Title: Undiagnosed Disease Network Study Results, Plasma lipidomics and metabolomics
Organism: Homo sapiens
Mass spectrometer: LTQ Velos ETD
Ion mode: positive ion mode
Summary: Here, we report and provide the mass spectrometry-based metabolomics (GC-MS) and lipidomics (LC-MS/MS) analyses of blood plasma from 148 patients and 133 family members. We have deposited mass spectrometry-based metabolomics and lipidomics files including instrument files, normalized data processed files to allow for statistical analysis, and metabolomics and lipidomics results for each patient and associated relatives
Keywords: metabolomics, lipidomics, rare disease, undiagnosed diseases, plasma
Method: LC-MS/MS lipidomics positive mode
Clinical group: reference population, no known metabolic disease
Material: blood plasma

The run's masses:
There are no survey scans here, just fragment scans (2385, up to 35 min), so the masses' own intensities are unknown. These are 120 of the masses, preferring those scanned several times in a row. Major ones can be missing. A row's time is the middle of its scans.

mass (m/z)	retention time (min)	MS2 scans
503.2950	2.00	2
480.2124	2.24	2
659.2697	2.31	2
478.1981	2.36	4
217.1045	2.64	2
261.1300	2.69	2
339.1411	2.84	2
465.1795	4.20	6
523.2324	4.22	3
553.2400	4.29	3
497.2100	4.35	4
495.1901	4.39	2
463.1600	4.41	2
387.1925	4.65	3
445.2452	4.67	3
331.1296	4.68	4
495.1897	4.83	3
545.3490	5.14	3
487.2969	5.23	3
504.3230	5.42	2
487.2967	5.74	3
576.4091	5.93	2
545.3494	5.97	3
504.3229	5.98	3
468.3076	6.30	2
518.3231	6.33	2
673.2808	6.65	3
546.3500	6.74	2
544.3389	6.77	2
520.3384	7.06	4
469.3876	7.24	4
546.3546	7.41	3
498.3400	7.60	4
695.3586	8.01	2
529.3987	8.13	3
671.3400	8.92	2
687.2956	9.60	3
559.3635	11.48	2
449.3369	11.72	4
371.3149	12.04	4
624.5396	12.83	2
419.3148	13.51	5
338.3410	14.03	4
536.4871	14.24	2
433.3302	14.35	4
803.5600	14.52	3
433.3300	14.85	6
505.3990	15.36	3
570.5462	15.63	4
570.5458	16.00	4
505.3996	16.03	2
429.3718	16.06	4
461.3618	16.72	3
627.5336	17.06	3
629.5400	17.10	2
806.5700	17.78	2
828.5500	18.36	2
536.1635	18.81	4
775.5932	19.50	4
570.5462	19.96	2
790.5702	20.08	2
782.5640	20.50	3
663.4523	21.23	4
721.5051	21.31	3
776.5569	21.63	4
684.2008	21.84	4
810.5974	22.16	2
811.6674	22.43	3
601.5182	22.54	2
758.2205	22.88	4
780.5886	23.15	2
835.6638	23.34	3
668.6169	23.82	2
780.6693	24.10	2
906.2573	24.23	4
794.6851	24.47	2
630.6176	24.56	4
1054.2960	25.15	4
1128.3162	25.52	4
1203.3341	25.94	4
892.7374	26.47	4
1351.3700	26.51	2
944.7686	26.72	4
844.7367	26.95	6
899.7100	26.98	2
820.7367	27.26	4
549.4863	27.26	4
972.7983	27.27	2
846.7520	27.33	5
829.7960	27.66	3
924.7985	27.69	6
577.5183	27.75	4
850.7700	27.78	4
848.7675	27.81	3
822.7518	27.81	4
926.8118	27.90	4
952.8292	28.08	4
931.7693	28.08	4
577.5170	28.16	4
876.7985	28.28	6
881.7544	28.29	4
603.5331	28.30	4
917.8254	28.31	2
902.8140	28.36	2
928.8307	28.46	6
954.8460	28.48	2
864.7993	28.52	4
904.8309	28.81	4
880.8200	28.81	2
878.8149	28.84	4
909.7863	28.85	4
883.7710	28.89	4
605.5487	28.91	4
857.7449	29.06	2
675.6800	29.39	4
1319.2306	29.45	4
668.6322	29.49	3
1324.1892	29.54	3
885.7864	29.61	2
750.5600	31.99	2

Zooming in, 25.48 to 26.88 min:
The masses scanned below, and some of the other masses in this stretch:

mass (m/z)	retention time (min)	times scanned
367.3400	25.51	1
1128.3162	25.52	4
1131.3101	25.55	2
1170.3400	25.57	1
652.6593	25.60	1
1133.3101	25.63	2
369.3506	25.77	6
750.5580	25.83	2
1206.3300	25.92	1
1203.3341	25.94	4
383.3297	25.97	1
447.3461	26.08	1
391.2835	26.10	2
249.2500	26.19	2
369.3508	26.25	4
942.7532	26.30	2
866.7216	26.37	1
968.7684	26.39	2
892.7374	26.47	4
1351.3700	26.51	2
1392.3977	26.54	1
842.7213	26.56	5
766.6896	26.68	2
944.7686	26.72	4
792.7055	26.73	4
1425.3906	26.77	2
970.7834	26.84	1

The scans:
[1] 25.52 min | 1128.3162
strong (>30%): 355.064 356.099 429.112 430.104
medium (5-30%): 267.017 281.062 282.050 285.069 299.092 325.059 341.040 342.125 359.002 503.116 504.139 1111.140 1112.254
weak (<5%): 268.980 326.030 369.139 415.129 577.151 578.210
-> Reads as siloxane background ion. A better scan would help confirm this.

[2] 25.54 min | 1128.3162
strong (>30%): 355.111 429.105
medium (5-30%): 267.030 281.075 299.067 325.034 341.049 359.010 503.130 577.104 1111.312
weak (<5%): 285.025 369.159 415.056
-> Reads as siloxane background ion. A better scan would help confirm this.

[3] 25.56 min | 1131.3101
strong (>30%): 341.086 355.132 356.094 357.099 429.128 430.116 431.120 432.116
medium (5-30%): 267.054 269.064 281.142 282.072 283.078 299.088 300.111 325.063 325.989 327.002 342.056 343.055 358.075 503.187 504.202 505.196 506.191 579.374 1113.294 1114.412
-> Reads as siloxane background ion. A better scan would help confirm this.

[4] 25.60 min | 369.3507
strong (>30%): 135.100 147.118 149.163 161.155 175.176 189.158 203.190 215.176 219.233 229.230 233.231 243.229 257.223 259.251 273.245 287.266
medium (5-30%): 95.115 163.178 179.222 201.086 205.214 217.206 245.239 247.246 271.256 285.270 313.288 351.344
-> Losses from the precursor: C4H8 to 313.288.

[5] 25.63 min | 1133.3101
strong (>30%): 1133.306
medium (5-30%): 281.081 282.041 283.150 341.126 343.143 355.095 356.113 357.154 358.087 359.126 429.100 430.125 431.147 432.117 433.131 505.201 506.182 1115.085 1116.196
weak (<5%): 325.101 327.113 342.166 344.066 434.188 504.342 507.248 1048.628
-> Reads as siloxane background ion. A better scan would help confirm this.

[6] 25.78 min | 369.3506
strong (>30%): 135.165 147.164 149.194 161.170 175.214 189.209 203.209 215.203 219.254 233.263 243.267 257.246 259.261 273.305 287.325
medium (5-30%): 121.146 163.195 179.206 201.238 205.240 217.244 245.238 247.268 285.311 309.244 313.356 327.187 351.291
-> Tentative composition C27H45+. A better scan would help confirm this. Some main peaks are unassigned, so the spectrum may be mixed.

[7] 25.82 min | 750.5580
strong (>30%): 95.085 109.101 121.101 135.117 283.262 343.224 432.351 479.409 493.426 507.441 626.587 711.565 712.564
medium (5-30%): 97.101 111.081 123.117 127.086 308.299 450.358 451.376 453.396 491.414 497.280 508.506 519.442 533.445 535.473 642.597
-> Fragments with one fitting formula: 135.117 C10H15+, 127.086 C6H11N2O+, 123.117 C9H15+, 121.101 C9H13+, 111.081 C7H11O+, 109.101 C8H13+, 97.101 C7H13+, 95.085 C7H11+.

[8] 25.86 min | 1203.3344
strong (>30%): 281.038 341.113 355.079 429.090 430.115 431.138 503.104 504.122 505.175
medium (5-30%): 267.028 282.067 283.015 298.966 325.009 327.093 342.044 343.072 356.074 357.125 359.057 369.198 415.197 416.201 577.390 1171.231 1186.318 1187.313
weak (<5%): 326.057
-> Reads as siloxane background ion. A better scan would help confirm this.

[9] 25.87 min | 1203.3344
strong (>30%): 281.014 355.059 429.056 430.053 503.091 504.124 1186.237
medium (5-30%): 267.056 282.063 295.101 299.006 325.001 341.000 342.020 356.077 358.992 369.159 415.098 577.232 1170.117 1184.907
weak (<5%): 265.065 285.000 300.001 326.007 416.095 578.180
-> Reads as siloxane background ion. A better scan would help confirm this.

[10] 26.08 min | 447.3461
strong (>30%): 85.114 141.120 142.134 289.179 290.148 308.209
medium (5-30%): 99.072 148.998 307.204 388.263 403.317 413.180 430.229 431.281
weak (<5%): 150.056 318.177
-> Tentative composition C28H47O4+. Some main peaks are unassigned, so the spectrum may be mixed.

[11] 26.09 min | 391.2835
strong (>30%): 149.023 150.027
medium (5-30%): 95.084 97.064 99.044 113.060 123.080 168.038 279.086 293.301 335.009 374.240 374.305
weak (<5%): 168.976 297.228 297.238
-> Ion C24H39O4+, likely [M+H]+ of C24H38O4; structure open. Likely class: Benzene and substituted derivatives.
Fragment ions:
- 95.084 C7H11+
- 97.064 C6H9O+
- 99.044 C5H7O2+
- 113.060 C6H9O2+
- 123.080 C8H11O+
- 149.023 C8H5O3+
Possible structures for C24H38O4 [M+H]+ (probability):
- Dioctyl Phthalate, CCCCCCCCOC(=O)c1ccccc1C(=O)OCCCCCCCC, p=0.05
- Diisooctyl phthalate, CC(C)CCCCCOC(=O)c1ccccc1C(=O)OCCCCCC(C)C, p=0.05
- something else, p=0.90

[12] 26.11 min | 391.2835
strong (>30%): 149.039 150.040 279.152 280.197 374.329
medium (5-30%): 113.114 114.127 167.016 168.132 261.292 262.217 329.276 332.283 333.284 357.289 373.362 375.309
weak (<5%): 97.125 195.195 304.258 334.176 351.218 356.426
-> Tentative composition C24H39O4+. A better scan would help confirm this. Some main peaks are unassigned, so the spectrum may be mixed.

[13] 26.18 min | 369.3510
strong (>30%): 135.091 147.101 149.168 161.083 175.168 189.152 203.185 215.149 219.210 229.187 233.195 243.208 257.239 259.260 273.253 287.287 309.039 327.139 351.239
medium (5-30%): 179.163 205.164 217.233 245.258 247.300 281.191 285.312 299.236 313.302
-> Composition C27H45+; not identified further. A better scan would help confirm this. Some main peaks are unassigned, so the spectrum may be mixed.

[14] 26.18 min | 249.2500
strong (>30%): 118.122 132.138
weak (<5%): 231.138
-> Unassigned.

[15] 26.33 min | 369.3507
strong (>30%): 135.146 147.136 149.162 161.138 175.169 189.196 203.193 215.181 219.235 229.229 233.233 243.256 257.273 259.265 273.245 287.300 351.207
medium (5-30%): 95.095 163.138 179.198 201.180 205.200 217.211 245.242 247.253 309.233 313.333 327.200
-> Composition C27H45+; not identified further. A better scan would help confirm this. Some main peaks are unassigned, so the spectrum may be mixed.

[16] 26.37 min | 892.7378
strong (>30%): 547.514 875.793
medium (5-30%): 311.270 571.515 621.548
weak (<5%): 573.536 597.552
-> Tentative composition C57H98NO6+. A better scan would help confirm this.

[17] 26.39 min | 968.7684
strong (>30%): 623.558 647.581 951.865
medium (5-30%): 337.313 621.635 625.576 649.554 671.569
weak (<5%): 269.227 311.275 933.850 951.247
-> Tentative composition C63H102NO6+. Likely class: Glycerolipids.
Fragment ions:
- 621.635 C45H81+
- 623.558 C39H75O5+
- 625.576 C39H77O5+
- 647.581 C41H77NO4+•
- 649.554 C44H73O3+

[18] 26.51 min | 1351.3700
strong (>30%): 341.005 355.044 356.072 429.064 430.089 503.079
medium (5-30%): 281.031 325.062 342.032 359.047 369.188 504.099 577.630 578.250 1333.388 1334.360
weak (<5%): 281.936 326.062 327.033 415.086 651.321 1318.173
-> Reads as siloxane background ion. A better scan would help confirm this.

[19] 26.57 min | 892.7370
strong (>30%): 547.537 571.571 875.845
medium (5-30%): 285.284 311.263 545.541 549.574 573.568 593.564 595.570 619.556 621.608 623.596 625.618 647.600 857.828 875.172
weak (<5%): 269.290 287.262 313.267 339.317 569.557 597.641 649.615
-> Tentative composition C57H98NO6+.

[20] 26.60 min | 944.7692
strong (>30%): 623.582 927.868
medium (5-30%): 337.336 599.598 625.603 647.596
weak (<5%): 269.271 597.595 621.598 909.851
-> Tentative composition C61H102NO6+.
Fragment ions:
- 599.598 C38H79O4+
- 647.596 C42H79O4+

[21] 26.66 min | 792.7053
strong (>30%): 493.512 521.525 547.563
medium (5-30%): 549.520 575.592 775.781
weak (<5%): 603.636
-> Composition C49H94NO6+; not identified further. A better scan would help confirm this.

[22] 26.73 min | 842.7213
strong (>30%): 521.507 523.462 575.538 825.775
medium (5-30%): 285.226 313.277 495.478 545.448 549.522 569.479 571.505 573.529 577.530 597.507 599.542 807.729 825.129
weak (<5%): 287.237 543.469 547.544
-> Tentative composition C53H96NO6+. Likely class: Glycerolipids.
Fragment ions:
- 495.478 C32H63O3+
- 521.507 C38H65+
- 547.544 C37H71O2+
- 549.522 C36H69O3+
- 569.479 C34H65O6+
- 571.505 C38H67O3+
- 575.538 C38H71O3+
- 597.507 C36H69O6+
- 599.542 C40H71O3+

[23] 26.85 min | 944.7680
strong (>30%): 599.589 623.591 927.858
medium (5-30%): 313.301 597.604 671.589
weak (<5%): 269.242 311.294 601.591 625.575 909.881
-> Tentative composition C61H102NO6+.

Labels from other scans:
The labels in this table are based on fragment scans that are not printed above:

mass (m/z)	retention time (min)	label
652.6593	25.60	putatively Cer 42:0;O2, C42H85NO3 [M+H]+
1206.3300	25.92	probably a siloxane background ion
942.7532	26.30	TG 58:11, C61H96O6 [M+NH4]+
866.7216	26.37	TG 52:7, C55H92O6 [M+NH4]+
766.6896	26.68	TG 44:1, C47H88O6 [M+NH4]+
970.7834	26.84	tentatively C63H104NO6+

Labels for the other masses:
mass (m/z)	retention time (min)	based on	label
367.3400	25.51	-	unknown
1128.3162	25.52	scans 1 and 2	probably a siloxane background ion
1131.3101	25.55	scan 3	probably a siloxane background ion
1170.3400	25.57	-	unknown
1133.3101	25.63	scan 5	probably a siloxane background ion
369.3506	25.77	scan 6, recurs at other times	tentatively C27H45+ (the spectrum may be mixed) (perhaps background, or a peak's tail)
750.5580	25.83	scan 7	unknown
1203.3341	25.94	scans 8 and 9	probably a siloxane background ion
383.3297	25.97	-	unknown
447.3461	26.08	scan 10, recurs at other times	tentatively C28H47O4+ (the spectrum may be mixed) (perhaps background, or a peak's tail)
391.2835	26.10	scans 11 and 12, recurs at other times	probably C24H38O4 [M+H]+ (perhaps background, or a peak's tail)
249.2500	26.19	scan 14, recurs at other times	unknown (perhaps background, or a peak's tail)
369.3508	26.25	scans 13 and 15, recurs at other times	probably C27H45+ (the spectrum may be mixed) (perhaps background, or a peak's tail)
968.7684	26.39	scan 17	tentatively C63H102NO6+
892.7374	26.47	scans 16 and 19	tentatively C57H98NO6+
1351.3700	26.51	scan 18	probably a siloxane background ion
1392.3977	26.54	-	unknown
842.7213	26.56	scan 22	tentatively C53H96NO6+
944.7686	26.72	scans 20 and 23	tentatively C61H102NO6+
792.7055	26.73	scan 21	probably C49H94NO6+
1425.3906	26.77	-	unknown